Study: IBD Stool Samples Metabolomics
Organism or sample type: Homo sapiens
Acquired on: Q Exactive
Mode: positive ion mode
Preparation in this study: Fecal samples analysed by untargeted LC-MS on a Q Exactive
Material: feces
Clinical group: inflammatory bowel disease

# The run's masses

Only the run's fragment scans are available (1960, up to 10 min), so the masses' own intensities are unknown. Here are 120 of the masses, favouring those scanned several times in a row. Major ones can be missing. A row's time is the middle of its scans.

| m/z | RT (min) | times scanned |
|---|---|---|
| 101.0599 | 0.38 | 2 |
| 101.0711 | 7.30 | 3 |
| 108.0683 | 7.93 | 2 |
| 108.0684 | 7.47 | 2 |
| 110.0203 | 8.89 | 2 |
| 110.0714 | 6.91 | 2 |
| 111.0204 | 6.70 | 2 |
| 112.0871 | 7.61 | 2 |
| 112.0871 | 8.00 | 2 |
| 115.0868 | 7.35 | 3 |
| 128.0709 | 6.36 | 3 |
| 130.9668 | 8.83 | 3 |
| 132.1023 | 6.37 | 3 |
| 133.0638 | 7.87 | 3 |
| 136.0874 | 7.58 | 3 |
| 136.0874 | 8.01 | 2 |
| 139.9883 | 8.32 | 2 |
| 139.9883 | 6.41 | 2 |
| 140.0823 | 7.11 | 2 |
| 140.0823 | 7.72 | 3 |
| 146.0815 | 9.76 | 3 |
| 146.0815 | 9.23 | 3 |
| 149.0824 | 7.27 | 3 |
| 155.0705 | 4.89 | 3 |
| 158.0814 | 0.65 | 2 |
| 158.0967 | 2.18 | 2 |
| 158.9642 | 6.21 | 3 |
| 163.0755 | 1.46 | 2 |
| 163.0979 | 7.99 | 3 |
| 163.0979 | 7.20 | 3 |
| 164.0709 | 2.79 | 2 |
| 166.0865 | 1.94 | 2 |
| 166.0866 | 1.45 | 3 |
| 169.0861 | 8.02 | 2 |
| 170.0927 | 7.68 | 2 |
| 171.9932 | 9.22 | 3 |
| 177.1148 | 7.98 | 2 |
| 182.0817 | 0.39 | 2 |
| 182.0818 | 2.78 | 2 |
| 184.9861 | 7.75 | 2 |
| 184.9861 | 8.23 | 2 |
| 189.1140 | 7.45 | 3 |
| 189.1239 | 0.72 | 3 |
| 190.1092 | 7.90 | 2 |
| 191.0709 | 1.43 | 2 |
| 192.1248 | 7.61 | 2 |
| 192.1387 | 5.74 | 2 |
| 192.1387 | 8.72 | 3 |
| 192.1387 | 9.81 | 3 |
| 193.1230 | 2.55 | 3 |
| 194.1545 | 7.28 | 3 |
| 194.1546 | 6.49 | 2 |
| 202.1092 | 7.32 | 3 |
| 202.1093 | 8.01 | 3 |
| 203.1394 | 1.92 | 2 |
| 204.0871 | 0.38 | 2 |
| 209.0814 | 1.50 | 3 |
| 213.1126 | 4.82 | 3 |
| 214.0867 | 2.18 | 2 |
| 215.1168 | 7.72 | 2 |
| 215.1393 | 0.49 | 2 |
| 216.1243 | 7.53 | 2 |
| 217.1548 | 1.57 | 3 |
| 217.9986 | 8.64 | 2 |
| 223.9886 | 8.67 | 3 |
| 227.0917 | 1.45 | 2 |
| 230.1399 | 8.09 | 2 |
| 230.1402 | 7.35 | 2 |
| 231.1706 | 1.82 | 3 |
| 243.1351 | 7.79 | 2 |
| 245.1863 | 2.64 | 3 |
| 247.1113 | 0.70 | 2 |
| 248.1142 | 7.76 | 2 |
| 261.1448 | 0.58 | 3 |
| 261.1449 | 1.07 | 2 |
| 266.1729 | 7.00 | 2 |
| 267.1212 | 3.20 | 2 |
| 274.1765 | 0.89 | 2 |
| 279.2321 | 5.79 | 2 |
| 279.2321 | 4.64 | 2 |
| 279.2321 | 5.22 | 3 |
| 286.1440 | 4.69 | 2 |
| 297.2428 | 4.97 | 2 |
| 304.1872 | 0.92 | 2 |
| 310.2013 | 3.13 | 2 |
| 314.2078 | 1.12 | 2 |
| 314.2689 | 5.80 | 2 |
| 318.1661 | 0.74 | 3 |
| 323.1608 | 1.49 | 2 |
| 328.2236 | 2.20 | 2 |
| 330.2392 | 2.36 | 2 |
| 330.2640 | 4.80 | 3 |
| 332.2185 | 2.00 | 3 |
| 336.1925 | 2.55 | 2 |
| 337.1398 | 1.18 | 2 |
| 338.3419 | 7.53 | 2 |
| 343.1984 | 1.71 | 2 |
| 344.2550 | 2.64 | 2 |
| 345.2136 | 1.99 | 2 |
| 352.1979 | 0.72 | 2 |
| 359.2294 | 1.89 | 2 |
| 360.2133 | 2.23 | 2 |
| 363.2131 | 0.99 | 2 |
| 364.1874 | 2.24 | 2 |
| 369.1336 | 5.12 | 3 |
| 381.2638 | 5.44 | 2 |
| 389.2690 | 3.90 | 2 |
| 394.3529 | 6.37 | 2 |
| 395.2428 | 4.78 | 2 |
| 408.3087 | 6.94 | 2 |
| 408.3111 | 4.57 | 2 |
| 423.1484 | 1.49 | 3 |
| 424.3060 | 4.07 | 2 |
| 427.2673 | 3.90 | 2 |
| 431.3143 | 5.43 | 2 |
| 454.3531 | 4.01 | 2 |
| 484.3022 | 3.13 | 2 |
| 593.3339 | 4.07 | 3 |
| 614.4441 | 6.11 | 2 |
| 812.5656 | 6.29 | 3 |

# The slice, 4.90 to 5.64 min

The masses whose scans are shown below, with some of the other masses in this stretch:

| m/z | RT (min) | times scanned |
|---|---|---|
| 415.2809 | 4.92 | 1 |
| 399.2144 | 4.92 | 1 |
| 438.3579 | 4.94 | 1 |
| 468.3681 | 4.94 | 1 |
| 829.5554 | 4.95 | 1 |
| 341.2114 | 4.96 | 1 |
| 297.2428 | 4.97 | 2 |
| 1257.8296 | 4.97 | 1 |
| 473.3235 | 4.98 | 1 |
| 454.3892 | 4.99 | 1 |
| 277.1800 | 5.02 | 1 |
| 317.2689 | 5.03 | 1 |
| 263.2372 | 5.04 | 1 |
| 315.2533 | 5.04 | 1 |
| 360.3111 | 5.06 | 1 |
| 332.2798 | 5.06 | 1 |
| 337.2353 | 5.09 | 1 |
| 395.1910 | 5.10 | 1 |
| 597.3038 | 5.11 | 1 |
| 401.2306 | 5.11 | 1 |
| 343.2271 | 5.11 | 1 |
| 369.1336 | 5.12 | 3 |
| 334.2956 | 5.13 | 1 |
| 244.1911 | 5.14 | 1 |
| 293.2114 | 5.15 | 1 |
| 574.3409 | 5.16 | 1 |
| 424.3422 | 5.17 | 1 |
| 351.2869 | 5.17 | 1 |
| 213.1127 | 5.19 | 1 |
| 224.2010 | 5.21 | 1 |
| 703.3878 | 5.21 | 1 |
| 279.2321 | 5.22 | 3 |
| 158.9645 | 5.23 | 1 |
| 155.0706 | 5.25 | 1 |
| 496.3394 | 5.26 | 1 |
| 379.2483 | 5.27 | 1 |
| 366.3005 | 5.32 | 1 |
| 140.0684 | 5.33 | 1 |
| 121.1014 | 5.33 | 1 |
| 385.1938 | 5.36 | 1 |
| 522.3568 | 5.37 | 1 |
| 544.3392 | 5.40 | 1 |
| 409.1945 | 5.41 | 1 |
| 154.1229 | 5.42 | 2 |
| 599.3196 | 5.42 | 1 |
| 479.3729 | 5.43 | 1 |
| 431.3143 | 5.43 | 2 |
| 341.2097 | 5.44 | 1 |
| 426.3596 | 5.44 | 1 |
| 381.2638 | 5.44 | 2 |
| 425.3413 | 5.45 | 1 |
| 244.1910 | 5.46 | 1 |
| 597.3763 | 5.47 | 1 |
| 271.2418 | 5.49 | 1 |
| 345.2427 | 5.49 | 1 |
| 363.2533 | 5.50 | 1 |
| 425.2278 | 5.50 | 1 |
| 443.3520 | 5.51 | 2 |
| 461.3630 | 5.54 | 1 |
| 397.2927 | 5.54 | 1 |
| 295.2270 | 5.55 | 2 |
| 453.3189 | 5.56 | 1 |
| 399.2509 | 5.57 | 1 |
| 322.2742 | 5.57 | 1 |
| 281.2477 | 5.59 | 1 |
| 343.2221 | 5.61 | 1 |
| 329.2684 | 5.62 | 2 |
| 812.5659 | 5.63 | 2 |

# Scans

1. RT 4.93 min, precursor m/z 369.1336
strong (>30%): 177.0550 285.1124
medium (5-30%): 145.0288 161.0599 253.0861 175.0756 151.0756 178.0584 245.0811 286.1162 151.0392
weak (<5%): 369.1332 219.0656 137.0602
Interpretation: curcumin, C21H20O6, [M+H]+, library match (level 2). SMILES COc1cc(C=CC(=O)CC(=O)C=Cc2ccc(O)c(OC)c2)ccc1O Alternative with the same formula: COc1cc(C=CC(=O)C=C(O)C=Cc2ccc(O)c(OC)c2)ccc1O.
Fragment ions: 369.1332: C21H21O6+ precursor; 285.1124: C17H17O4+ (C4H4O2 lost); 253.0861: C16H13O3+ (C5H8O3 lost); 245.0811: C14H13O4+ (C7H8O2 lost); 219.0656: C12H11O4+ (C9H10O2 lost); 177.0550: C10H9O3+ (C11H12O3 lost); 175.0756: C11H11O2+ (C10H10O4 lost); 161.0599: C10H9O2+; 151.0756: C9H11O2+; 151.0392: C8H7O3+; 145.0288: C9H5O2+; 137.0602: C8H9O2+

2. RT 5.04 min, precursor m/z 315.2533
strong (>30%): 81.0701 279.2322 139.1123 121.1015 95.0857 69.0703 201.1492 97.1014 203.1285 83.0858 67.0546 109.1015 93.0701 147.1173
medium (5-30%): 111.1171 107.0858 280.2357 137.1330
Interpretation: Tentatively the lipid FA 18:1;O2 (C18H34O4, [M+H]+).
Fragment ions: 279.2322: C18H31O2+ (2 H2O lost); 203.1285: C10H19O4+ (C8H16 lost); 201.1492: C11H21O3+ (C7H14O lost); 147.1173: C11H15+; 139.1123: C9H15O+ (C9H20O3 lost); 137.1330: C10H17+ (C8H18O4 lost); 121.1015: C9H13+; 111.1171: C8H15+; 109.1015: C8H13+; 107.0858: C8H11+; 97.1014: C7H13+; 95.0857: C7H11+; 93.0701: C7H9+; 83.0858: C6H11+; 81.0701: C6H9+; 69.0703: C5H9+; 67.0546: C5H7+

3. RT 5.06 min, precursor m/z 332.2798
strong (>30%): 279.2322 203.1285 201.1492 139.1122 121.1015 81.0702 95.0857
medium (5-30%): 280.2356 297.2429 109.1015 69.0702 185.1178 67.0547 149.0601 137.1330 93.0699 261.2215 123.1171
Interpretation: Comes out with scan 2, and the two masses fit one molecule, C18H34O4, as [M+H]+ there and [M+NH4]+ here. The ion is then C18H38NO4+.
Ranked candidates for C18H34O4 [M+NH4]+: CCCCCCC(O)CC(=O)CCCCCCCCC(=O)O (in silico) (5%); 8-hydroxy-8-(3-octyloxiran-2-yl)octanoic acid, CCCCCCCCC1OC1C(O)CCCCCCC(=O)O (3%); none of these (92%)
Fragment ions: 297.2429: C18H33O3+ (H2O + NH3 lost); 279.2322: C18H31O2+ (2 H2O + NH3 lost); 261.2215: C18H29O+; 203.1285: C10H19O4+ (C8H19N lost); 201.1492: C11H21O3+ (C7H17NO lost); 139.1122: C9H15O+; 137.1330: C10H17+; 123.1171: C9H15+; 121.1015: C9H13+; 109.1015: C8H13+; 95.0857: C7H11+; 93.0699: C7H9+; 81.0702: C6H9+; 69.0702: C5H9+; 67.0547: C5H7+

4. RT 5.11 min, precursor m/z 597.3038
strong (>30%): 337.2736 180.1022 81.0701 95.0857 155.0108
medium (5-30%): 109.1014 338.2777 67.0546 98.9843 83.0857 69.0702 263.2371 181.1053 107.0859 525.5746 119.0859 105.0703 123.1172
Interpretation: Tentatively the lipid LPI 18:2 (C27H49O12P, [M+H]+).
Fragment ions: 337.2736: C21H37O3+; 263.2371: C18H31O+; 155.0108: C3H8O5P+; 123.1172: C9H15+; 119.0859: C9H11+; 109.1014: C8H13+; 107.0859: C8H11+; 105.0703: C8H9+; 98.9843: H4O4P+; 95.0857: C7H11+; 83.0857: C6H11+; 81.0701: C6H9+; 69.0702: C5H9+; 67.0546: C5H7+

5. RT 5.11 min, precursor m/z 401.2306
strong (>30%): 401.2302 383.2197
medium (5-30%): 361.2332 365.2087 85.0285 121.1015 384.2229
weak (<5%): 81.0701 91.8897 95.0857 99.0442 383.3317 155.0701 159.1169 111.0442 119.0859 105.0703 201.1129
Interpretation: Tentative composition C22H34NaO5+.
Fragment ions: 401.2302: C22H34NaO5+ precursor; 383.2197: C22H32NaO4+ (H2O lost); 201.1129: C10H17O4+; 159.1169: C12H15+; 155.0701: C8H11O3+; 121.1015: C9H13+; 119.0859: C9H11+; 111.0442: C6H7O2+; 105.0703: C8H9+; 99.0442: C5H7O2+; 95.0857: C7H11+; 85.0285: C4H5O2+; 81.0701: C6H9+

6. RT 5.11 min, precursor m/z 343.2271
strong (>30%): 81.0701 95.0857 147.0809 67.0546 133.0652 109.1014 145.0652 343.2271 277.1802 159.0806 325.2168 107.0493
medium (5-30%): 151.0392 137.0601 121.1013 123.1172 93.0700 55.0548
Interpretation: The ion is C22H31O3+.
Fragment ions: 343.2271: C22H31O3+ precursor; 325.2168: C22H29O2+ (H2O lost); 277.1802: C17H25O3+ (C5H6 lost); 159.0806: C11H11O+ (C11H20O2 lost); 151.0392: C8H7O3+ (C14H24 lost); 147.0809: C10H11O+ (C12H20O2 lost); 145.0652: C10H9O+ (C12H22O2 lost); 137.0601: C8H9O2+; 133.0652: C9H9O+; 123.1172: C9H15+; 121.1013: C9H13+; 109.1014: C8H13+; 107.0493: C7H7O+; 95.0857: C7H11+; 93.0700: C7H9+; 81.0701: C6H9+; 67.0546: C5H7+; 55.0548: C4H7+

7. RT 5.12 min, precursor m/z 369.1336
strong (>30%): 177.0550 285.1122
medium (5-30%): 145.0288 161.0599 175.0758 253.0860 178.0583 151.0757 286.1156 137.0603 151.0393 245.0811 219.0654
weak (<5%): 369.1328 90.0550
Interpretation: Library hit: curcumin; C21H20O6; [M+H]+; COc1cc(C=CC(=O)CC(=O)C=Cc2ccc(O)c(OC)c2)ccc1O. The spectrum does not separate it from COc1cc(C=CC(=O)C=C(O)C=Cc2ccc(O)c(OC)c2)ccc1O. (Phenylpropanoids and polyketides / Diarylheptanoids).
Fragment ions: 369.1328: C21H21O6+ precursor; 285.1122: C17H17O4+ (C4H4O2 lost); 253.0860: C16H13O3+ (C5H8O3 lost); 245.0811: C14H13O4+ (C7H8O2 lost); 219.0654: C12H11O4+ (C9H10O2 lost); 177.0550: C10H9O3+ (C11H12O3 lost); 175.0758: C11H11O2+ (C10H10O4 lost); 161.0599: C10H9O2+; 151.0757: C9H11O2+; 151.0393: C8H7O3+; 145.0288: C9H5O2+; 137.0603: C8H9O2+

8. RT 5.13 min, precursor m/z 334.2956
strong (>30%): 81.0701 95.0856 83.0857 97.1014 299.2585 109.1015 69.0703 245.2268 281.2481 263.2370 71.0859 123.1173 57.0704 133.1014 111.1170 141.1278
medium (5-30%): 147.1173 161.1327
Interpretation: Formula C18H36O4, ion [M+NH4]+. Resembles 9,10-Dihydroxystearic acid (CCCCCCCCC(O)C(O)CCCCCCCC(=O)O) but not peak for peak; possibly an isomer. Lipid shorthand: FA 18:0;O2. Chain isomers are possible.
Fragment ions: 299.2585: C18H35O3+ (H2O + NH3 lost); 281.2481: C18H33O2+ (2 H2O + NH3 lost); 263.2370: C18H31O+; 245.2268: C18H29+; 109.1015: C8H13+; 97.1014: C7H13+; 95.0856: C7H11+; 83.0857: C6H11+; 81.0701: C6H9+; 71.0859: C5H11+; 69.0703: C5H9+; 57.0704: C4H9+

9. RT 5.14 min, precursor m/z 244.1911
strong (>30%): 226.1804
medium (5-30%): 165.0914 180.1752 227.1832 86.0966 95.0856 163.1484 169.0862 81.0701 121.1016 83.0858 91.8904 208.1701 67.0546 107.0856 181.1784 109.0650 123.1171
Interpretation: Ion C13H26NO3+, likely [M+H]+ of C13H25NO3; structure open.
Ranked candidates for C13H25NO3 [M+H]+: 12-formamidododecanoic acid, O=CNCCCCCCCCCCCC(=O)O (20%); N-Undecanoylglycine, CCCCCCCCCCC(=O)NCC(=O)O (10%); none of these (70%)
Fragment ions: 226.1804: C13H24NO2+ (H2O lost); 208.1701: C13H22NO+ (2 H2O lost); 180.1752: C12H22N+ (CH2O2 + H2O lost); 163.1484: C12H19+; 123.1171: C9H15+ (C4H11NO3 lost); 121.1016: C9H13+; 109.0650: C7H9O+; 107.0856: C8H11+; 95.0856: C7H11+ (C6H15NO3 lost); 86.0966: C5H12N+ (C8H14O3 lost); 83.0858: C6H11+ (C7H15NO3 lost); 81.0701: C6H9+ (C7H17NO3 lost); 67.0546: C5H7+ (C8H19NO3 lost)

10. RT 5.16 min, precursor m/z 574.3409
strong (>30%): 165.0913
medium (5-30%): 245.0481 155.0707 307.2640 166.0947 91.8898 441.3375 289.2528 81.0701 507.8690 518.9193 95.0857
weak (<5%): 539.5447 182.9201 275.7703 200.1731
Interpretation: Ion C29H52NO8S+, likely [M+NH4]+ of C29H48O8S; structure open. Likely class: Prenol lipids.
Ranked candidates for C29H48O8S [M+NH4]+: Cc1c(C)c2c(c(C)c1OS(=O)(=O)O)CCC(C)(CCCC(C)CCCC(C)(O)CCCC(C)C(=O)O)O2 (in silico) (16%); none of these (84%)
Fragment ions: 307.2640: C20H35O2+; 289.2528: C20H33O+; 245.0481: C10H13O5S+; 165.0913: C10H13O2+; 155.0707: C8H11O3+; 95.0857: C7H11+; 81.0701: C6H9+

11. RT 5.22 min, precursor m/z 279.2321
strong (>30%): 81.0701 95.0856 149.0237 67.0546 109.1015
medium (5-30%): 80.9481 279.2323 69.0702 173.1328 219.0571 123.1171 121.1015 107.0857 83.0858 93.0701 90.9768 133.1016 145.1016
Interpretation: The ion is C18H31O2+. Likely class: Fatty Acyls.
Fragment ions: 279.2323: C18H31O2+ precursor; 145.1016: C11H13+; 133.1016: C10H13+ (C8H18O2 lost); 123.1171: C9H15+ (C9H16O2 lost); 121.1015: C9H13+ (C9H18O2 lost); 109.1015: C8H13+ (C10H18O2 lost); 107.0857: C8H11+ (C10H20O2 lost); 95.0856: C7H11+ (C11H20O2 lost); 93.0701: C7H9+ (C11H22O2 lost); 83.0858: C6H11+ (C12H20O2 lost); 81.0701: C6H9+ (C12H22O2 lost); 69.0702: C5H9+; 67.0546: C5H7+

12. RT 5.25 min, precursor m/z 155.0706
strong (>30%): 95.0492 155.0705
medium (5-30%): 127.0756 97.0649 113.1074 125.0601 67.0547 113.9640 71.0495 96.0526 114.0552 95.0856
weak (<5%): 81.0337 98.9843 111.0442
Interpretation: The ion is C8H11O3+.
Fragment ions: 155.0705: C8H11O3+ precursor; 127.0756: C7H11O2+ (CO lost); 125.0601: C7H9O2+ (CH2O lost); 111.0442: C6H7O2+ (C2H4O lost); 97.0649: C6H9O+ (C2H2O2 lost); 95.0492: C6H7O+ (C2H4O2 lost); 81.0337: C5H5O+ (C3H6O2 lost); 71.0495: C4H7O+ (C4H4O2 lost); 67.0547: C5H7+ (C3H4O3 lost)

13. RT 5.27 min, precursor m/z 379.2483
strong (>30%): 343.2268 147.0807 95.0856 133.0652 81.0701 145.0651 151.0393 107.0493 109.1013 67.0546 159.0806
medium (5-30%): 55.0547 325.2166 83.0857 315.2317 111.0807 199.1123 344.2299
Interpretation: Ion C22H35O5+, likely [M+H]+ of C22H34O5; structure open.
Fragment ions: 343.2268: C22H31O3+ (2 H2O lost); 325.2166: C22H29O2+ (3 H2O lost); 315.2317: C21H31O2+ (CH2O2 + H2O lost); 199.1123: C14H15O+; 159.0806: C11H11O+; 151.0393: C8H7O3+; 147.0807: C10H11O+; 145.0651: C10H9O+; 133.0652: C9H9O+; 111.0807: C7H11O+; 109.1013: C8H13+; 107.0493: C7H7O+; 95.0856: C7H11+; 83.0857: C6H11+; 81.0701: C6H9+; 67.0546: C5H7+; 55.0547: C4H7+

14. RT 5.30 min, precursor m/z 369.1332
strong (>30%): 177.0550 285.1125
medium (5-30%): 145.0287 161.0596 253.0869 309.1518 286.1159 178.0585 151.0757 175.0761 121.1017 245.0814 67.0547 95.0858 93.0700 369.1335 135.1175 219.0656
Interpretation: [M+H]+ of C21H20O6. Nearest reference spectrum curcumin, COc1cc(C=CC(=O)CC(=O)C=Cc2ccc(O)c(OC)c2)ccc1O; the fit is partial, so an isomer is as likely. The spectrum does not separate it from COc1cc(C=CC(=O)C=C(O)C=Cc2ccc(O)c(OC)c2)ccc1O.
Fragment ions: 369.1335: C21H21O6+ precursor; 285.1125: C17H17O4+ (C4H4O2 lost); 253.0869: C16H13O3+ (C5H8O3 lost); 245.0814: C14H13O4+ (C7H8O2 lost); 219.0656: C12H11O4+ (C9H10O2 lost); 177.0550: C10H9O3+ (C11H12O3 lost); 175.0761: C11H11O2+ (C10H10O4 lost); 161.0596: C10H9O2+; 151.0757: C9H11O2+; 145.0287: C9H5O2+

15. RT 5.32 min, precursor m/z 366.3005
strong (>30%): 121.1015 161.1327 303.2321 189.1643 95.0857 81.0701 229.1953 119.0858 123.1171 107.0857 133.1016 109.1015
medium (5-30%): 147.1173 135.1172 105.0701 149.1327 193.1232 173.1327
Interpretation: Ion C22H40NO3+, likely [M+NH4]+ of C22H36O3; structure open.
Fragment ions: 303.2321: C20H31O2+; 193.1232: C12H17O2+ (C10H23NO lost); 189.1643: C14H21+ (C8H19NO3 lost); 173.1327: C13H17+; 161.1327: C12H17+; 149.1327: C11H17+; 147.1173: C11H15+; 135.1172: C10H15+; 133.1016: C10H13+; 123.1171: C9H15+; 121.1015: C9H13+; 119.0858: C9H11+; 109.1015: C8H13+; 107.0857: C8H11+; 105.0701: C8H9+; 95.0857: C7H11+; 81.0701: C6H9+

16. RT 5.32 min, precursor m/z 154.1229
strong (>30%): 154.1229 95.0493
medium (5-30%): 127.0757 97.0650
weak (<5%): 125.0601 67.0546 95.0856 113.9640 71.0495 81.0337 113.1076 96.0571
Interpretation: The ion is C9H16NO+.
Fragment ions: 154.1229: C9H16NO+ precursor; 97.0650: C6H9O+ (C3H7N lost); 95.0856: C7H11+ (C2H5NO lost); 95.0493: C6H7O+ (C3H9N lost); 81.0337: C5H5O+ (C4H11N lost); 71.0495: C4H7O+ (C5H9N lost); 67.0546: C5H7+ (C4H9NO lost)

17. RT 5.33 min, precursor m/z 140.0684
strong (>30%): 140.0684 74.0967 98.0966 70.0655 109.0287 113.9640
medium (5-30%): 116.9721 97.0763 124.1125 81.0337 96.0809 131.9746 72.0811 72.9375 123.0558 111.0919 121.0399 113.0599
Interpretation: Low-mass fragments fit 72.0811 C4H10N+, 70.0655 C4H8N+. No confident formula. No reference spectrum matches.

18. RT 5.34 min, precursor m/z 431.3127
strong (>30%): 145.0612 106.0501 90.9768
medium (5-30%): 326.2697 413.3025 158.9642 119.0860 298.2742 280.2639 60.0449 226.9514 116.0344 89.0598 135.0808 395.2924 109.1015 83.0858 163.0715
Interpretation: Ion C22H43N2O6+, likely [M+H]+ of C22H42N2O6; structure open. Likely class: Carboxylic acids and derivatives.
Fragment ions: 413.3025: C22H41N2O5+ (H2O lost); 395.2924: C22H39N2O4+ (2 H2O lost); 326.2697: C19H36NO3+ (C3H7NO3 lost); 298.2742: C18H36NO2+ (C4H7NO4 lost); 280.2639: C18H34NO+ (C4H9NO5 lost); 163.0715: C5H11N2O4+; 145.0612: C5H9N2O3+; 135.0808: C9H11O+; 119.0860: C9H11+; 116.0344: C4H6NO3+; 109.1015: C8H13+; 106.0501: C3H8NO3+; 83.0858: C6H11+; 60.0449: C2H6NO+

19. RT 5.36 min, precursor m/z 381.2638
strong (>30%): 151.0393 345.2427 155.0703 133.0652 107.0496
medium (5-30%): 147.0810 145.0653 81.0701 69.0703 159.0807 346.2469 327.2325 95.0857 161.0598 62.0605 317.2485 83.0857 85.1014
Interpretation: Ion C22H37O5+, likely [M+H]+ of C22H36O5; structure open. Likely class: Fatty Acyls.
Ranked candidates for C22H36O5 [M+H]+: 2-(8,9-dihydroxypentadecyl)-6-hydroxybenzoic acid, CCCCCCC(O)C(O)CCCCCCCc1cccc(O)c1C(=O)O (in silico) (12%); none of these (88%)
Fragment ions: 345.2427: C22H33O3+ (2 H2O lost); 327.2325: C22H31O2+ (3 H2O lost); 317.2485: C21H33O2+ (CH2O2 + H2O lost); 161.0598: C10H9O2+; 159.0807: C11H11O+; 155.0703: C8H11O3+; 151.0393: C8H7O3+; 147.0810: C10H11O+; 145.0653: C10H9O+; 133.0652: C9H9O+; 107.0496: C7H7O+; 95.0857: C7H11+; 85.1014: C6H13+; 83.0857: C6H11+; 81.0701: C6H9+; 69.0703: C5H9+

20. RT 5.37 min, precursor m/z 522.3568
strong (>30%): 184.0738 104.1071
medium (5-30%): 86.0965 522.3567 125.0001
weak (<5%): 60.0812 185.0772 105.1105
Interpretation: [M+H]+ of LPC 18:1, C26H52NO7P (rule-based lipid annotation). The chain is known only by its carbons and double bonds.
Fragment ions: 522.3567: C26H53NO7P+ precursor; 184.0738: C5H15NO4P+; 125.0001: C2H6O4P+; 104.1071: C5H14NO+; 86.0965: C5H12N+; 60.0812: C3H10N+

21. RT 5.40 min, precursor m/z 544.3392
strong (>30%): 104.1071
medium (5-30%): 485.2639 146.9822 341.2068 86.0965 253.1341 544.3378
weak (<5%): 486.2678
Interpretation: Comes out with scan 20, and the two masses fit one molecule, C26H52NO7P, as [M+H]+ there and [M+Na]+ here. C26H52NO7P, [M+Na]+: LPC 18:1 or an isomer (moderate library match). Class: lysophosphatidylcholine.
Fragment ions: 544.3378: C26H52NNaO7P+ precursor; 485.2639: C23H43NaO7P+ (C3H9N lost); 146.9822: C2H5NaO4P+; 104.1071: C5H14NO+; 86.0965: C5H12N+

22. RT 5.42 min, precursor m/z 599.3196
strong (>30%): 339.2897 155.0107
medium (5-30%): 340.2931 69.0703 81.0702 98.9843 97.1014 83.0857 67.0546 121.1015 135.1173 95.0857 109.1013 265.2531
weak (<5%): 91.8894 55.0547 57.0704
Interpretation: Lipid LPI 18:1 (C27H51O12P, [M+H]+); chains and positions are not fixed.
Fragment ions: 339.2897: C21H39O3+; 265.2531: C18H33O+; 155.0107: C3H8O5P+; 135.1173: C10H15+; 121.1015: C9H13+; 109.1013: C8H13+; 98.9843: H4O4P+; 97.1014: C7H13+; 95.0857: C7H11+; 83.0857: C6H11+; 81.0702: C6H9+; 69.0703: C5H9+; 67.0546: C5H7+; 57.0704: C4H9+; 55.0547: C4H7+

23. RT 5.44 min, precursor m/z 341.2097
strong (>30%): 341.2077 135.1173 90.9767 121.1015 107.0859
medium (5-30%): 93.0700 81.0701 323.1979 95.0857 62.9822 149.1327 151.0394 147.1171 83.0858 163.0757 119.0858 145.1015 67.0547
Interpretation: Low-mass fragments fit 149.1327 C11H17+, 147.1171 C11H15+, 145.1015 C11H13+, 135.1173 C10H15+, 121.1015 C9H13+, 119.0858 C9H11+, 107.0859 C8H11+, 95.0857 C7H11+, 93.0700 C7H9+, 83.0858 C6H11+, 81.0701 C6H9+, 67.0547 C5H7+. No confident formula. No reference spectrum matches.

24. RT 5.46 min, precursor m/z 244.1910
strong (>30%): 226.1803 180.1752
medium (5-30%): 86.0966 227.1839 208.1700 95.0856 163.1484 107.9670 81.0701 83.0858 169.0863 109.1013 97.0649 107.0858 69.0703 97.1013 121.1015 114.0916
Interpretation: Ion C13H26NO3+, likely [M+H]+ of C13H25NO3; structure open.
Fragment ions: 226.1803: C13H24NO2+ (H2O lost); 208.1700: C13H22NO+ (2 H2O lost); 180.1752: C12H22N+ (CH2O2 + H2O lost); 163.1484: C12H19+; 121.1015: C9H13+; 114.0916: C6H12NO+ (C7H14O2 lost); 109.1013: C8H13+ (C5H13NO3 lost); 107.0858: C8H11+; 97.1013: C7H13+ (C6H13NO3 lost); 97.0649: C6H9O+ (C7H17NO2 lost); 95.0856: C7H11+ (C6H15NO3 lost); 86.0966: C5H12N+ (C8H14O3 lost); 83.0858: C6H11+ (C7H15NO3 lost); 81.0701: C6H9+ (C7H17NO3 lost); 69.0703: C5H9+ (C8H17NO3 lost)

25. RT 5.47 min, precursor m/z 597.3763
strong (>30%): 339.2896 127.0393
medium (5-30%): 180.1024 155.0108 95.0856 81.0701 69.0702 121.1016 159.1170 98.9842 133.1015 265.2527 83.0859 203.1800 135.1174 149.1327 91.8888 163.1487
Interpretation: Low-mass fragments fit 163.1487 C12H19+, 159.1170 C12H15+, 149.1327 C11H17+, 135.1174 C10H15+, 133.1015 C10H13+, 127.0393 C6H7O3+, 121.1016 C9H13+, 95.0856 C7H11+, 83.0859 C6H11+, 81.0701 C6H9+, 69.0702 C5H9+. Ranked ion formulas (unconfirmed): C34H54NaO7+, score 0.30. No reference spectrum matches.

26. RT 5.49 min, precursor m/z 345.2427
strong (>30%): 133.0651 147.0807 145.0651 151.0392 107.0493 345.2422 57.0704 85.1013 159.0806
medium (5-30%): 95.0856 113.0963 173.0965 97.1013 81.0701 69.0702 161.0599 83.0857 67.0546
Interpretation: Appears at about the same time as scan 19, and the two masses fit one molecule, C22H36O5, as [M+H]+ there and [M+H-2H2O]+ here. That would make the ion C22H33O3+.
Fragment ions: 345.2422: C22H33O3+ precursor; 173.0965: C12H13O+ (C10H20O2 lost); 161.0599: C10H9O2+ (C12H24O lost); 159.0806: C11H11O+ (C11H22O2 lost); 151.0392: C8H7O3+ (C14H26 lost); 147.0807: C10H11O+ (C12H22O2 lost); 145.0651: C10H9O+; 133.0651: C9H9O+; 113.0963: C7H13O+; 107.0493: C7H7O+; 97.1013: C7H13+; 95.0856: C7H11+; 85.1013: C6H13+; 83.0857: C6H11+; 81.0701: C6H9+; 69.0702: C5H9+; 67.0546: C5H7+; 57.0704: C4H9+

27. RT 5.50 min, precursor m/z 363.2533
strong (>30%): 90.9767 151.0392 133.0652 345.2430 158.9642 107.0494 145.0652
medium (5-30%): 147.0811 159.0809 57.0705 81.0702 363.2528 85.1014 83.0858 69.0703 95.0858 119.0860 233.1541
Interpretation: Comes out with scan 19, and the two masses fit one molecule, C22H36O5, as [M+H]+ there and [M+H-H2O]+ here. So this ion is probably C22H35O4+.
Ranked candidates for C22H34O4 [M+H]+: 2-hydroxy-6-(12-oxopentadecyl)benzoic acid, CCCC(=O)CCCCCCCCCCCc1cccc(O)c1C(=O)O (13%); 6-((Z)-14-hydroxypentadec-8-en-1-yl)salicylic acid, CC(O)CCCCC=CCCCCCCCc1cccc(O)c1C(=O)O (8%); CCCCCCC(=O)CCCCCCCCc1cccc(O)c1C(=O)O (in silico) (5%); none of these (74%)
Fragment ions: 363.2528: C22H35O4+ precursor; 345.2430: C22H33O3+ (H2O lost); 233.1541: C15H21O2+ (C7H14O2 lost); 159.0809: C11H11O+; 151.0392: C8H7O3+; 147.0811: C10H11O+; 145.0652: C10H9O+; 133.0652: C9H9O+; 119.0860: C9H11+; 107.0494: C7H7O+; 95.0858: C7H11+; 85.1014: C6H13+; 83.0858: C6H11+; 81.0702: C6H9+; 69.0703: C5H9+; 57.0705: C4H9+

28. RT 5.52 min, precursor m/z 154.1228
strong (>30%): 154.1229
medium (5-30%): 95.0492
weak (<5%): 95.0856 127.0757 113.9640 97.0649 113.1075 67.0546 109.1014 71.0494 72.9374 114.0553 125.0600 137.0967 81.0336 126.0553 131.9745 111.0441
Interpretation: The ion is C9H16NO+.
Fragment ions: 154.1229: C9H16NO+ precursor; 137.0967: C9H13O+ (NH3 lost); 109.1014: C8H13+ (CH3NO lost); 97.0649: C6H9O+ (C3H7N lost); 95.0856: C7H11+ (C2H5NO lost); 95.0492: C6H7O+ (C3H9N lost); 81.0336: C5H5O+ (C4H11N lost); 71.0494: C4H7O+ (C5H9N lost); 67.0546: C5H7+ (C4H9NO lost)

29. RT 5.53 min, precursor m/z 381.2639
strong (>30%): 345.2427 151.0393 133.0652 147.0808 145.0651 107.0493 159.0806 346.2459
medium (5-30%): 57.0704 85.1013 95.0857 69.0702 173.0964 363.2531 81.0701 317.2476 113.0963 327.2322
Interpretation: The ion is C22H37O5+. Likely class: Fatty Acyls.
Fragment ions: 363.2531: C22H35O4+ (H2O lost); 345.2427: C22H33O3+ (2 H2O lost); 327.2322: C22H31O2+ (3 H2O lost); 317.2476: C21H33O2+ (CH2O2 + H2O lost); 173.0964: C12H13O+; 159.0806: C11H11O+; 151.0393: C8H7O3+; 147.0808: C10H11O+; 145.0651: C10H9O+; 133.0652: C9H9O+; 113.0963: C7H13O+; 107.0493: C7H7O+; 95.0857: C7H11+; 85.1013: C6H13+; 81.0701: C6H9+; 69.0702: C5H9+; 57.0704: C4H9+

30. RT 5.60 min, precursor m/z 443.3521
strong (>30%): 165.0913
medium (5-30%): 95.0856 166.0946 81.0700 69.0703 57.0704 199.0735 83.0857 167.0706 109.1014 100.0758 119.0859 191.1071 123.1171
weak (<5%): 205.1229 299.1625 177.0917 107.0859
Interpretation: The ion is C29H47O3+. Likely class: Prenol lipids.
Ranked candidates: 13'-carboxy-alpha-tocopherol, Cc1c(C)c2c(c(C)c1O)CCC(C)(CCCC(C)CCCC(C)CCCC(C)C(=O)O)O2 as [M+H-H2O]+ (14%); CC(C)=CCCC(C)=CCCC(C)=CCCC(C)(O)CCc1c(C)c(O)c(C)c(C)c1O as [M+H]+ (13%); none of these (73%)
Fragment ions: 205.1229: C13H17O2+; 191.1071: C12H15O2+; 177.0917: C11H13O2+; 167.0706: C9H11O3+; 165.0913: C10H13O2+; 123.1171: C9H15+; 119.0859: C9H11+; 109.1014: C8H13+; 107.0859: C8H11+; 95.0856: C7H11+; 83.0857: C6H11+; 81.0700: C6H9+; 69.0703: C5H9+; 57.0704: C4H9+

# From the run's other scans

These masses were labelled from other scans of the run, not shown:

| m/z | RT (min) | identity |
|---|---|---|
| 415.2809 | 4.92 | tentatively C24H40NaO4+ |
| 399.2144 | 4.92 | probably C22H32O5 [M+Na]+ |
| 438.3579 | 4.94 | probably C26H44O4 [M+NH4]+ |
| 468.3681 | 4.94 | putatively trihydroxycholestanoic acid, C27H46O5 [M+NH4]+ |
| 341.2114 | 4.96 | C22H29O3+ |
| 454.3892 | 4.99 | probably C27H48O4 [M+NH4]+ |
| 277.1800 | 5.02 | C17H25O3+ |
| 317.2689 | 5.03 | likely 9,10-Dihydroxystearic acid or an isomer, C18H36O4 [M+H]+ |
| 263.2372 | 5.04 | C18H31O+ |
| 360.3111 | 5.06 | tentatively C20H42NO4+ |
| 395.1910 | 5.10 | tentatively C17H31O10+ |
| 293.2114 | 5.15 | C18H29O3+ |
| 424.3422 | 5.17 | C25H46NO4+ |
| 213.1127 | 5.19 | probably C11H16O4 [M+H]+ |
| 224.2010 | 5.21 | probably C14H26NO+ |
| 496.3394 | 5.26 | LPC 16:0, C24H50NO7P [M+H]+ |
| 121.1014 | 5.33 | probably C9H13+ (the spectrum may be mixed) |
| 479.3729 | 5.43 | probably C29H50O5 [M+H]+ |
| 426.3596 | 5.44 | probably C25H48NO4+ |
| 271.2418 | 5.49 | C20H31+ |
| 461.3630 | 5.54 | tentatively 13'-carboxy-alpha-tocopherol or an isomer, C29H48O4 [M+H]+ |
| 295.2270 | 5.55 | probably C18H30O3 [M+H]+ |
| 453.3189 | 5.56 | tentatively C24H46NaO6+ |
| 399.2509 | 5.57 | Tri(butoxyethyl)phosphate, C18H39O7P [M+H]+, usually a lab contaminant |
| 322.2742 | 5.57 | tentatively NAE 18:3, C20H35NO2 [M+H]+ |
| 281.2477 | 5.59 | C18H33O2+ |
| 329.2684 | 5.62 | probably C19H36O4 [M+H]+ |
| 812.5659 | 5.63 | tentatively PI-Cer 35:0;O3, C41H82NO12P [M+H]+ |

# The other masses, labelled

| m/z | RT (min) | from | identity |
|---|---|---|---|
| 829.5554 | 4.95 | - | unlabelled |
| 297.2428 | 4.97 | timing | probably [M+H-H2O]+ of the molecule that gives 315.2533 (tentatively FA 18:1;O2) |
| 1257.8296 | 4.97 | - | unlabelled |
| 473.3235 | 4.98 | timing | probably [M+Na]+ of the molecule that gives 468.3681 (putatively trihydroxycholestanoic acid) |
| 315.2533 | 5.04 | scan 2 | tentatively FA 18:1;O2, C18H34O4 [M+H]+ |
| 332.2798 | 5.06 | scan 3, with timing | probably [M+NH4]+ of the molecule that gives 315.2533 (tentatively FA 18:1;O2) |
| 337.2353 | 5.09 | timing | probably [M+Na]+ of the molecule that gives 315.2533 (tentatively FA 18:1;O2) |
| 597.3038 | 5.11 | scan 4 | tentatively LPI 18:2, C27H49O12P [M+H]+ |
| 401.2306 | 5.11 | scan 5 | tentatively C22H34NaO5+ |
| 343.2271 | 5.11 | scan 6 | C22H31O3+ |
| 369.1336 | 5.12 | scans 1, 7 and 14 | putatively curcumin or an isomer, C21H20O6 [M+H]+ |
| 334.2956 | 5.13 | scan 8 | tentatively 9,10-Dihydroxystearic acid or an isomer, C18H36O4 [M+NH4]+ |
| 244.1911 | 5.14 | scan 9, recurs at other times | probably C13H25NO3 [M+H]+ (perhaps background, or a peak's tail) |
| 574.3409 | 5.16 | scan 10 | probably C29H48O8S [M+NH4]+ |
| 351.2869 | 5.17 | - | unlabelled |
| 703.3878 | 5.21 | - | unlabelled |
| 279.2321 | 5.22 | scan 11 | C18H31O2+ |
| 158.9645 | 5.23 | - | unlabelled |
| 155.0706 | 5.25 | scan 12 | C8H11O3+ |
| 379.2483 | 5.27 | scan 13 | probably C22H34O5 [M+H]+ |
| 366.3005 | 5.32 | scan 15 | probably C22H36O3 [M+NH4]+ |
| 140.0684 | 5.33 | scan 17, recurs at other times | unlabelled (perhaps background, or a peak's tail) |
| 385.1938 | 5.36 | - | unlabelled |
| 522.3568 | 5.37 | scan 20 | LPC 18:1, C26H52NO7P [M+H]+ |
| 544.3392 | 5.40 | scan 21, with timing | probably [M+Na]+ of the molecule that gives 522.3568 (LPC 18:1) |
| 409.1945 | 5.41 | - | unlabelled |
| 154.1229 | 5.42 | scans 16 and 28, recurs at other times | C9H16NO+ (perhaps background, or a peak's tail) |
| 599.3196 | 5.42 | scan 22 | LPI 18:1, C27H51O12P [M+H]+ |
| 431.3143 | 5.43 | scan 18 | probably C22H42N2O6 [M+H]+ |
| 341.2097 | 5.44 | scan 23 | unlabelled |
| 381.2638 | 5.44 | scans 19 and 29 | probably C22H36O5 [M+H]+ |
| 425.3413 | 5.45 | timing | probably [M+H-2H2O]+ of the molecule that gives 461.3630 (tentatively 13'-carboxy-alpha-tocopherol or an isomer) |
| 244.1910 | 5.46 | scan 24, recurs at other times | probably C13H25NO3 [M+H]+ (perhaps background, or a peak's tail) |
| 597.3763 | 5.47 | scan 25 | unlabelled |
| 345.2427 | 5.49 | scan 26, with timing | probably [M+H-2H2O]+ of the molecule that gives 381.2638 (C22H36O5) |
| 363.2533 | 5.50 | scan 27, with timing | probably [M+H-H2O]+ of the molecule that gives 381.2638 (C22H36O5) |
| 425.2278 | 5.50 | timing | probably [M+2Na-H]+ of the molecule that gives 381.2638 (C22H36O5) |
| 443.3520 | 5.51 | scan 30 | C29H47O3+ |
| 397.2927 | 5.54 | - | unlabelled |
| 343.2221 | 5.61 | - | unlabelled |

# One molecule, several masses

- At 4.94 min, 2 masses probably come from one molecule, putatively trihydroxycholestanoic acid (C27H46O5): 468.3681 [M+NH4]+ and 473.3235 [M+Na]+.
- At 5.04 min, 4 masses probably come from one molecule, tentatively FA 18:1;O2 (C18H34O4): 315.2533 [M+H]+, 337.2353 [M+Na]+, 332.2798 [M+NH4]+ and 297.2428 [M+H-H2O]+.
- At 5.37 min, 2 masses probably come from one molecule, LPC 18:1 (C26H52NO7P): 522.3568 [M+H]+ and 544.3392 [M+Na]+.
- At 5.44 min, 4 masses probably come from one molecule, C22H36O5: 381.2638 [M+H]+, 363.2533 [M+H-H2O]+, 345.2427 [M+H-2H2O]+ and 425.2278 [M+2Na-H]+.
- At 5.54 min, 2 masses probably come from one molecule, tentatively 13'-carboxy-alpha-tocopherol or an isomer (C29H48O4): 461.3630 [M+H]+ and 425.3413 [M+H-2H2O]+.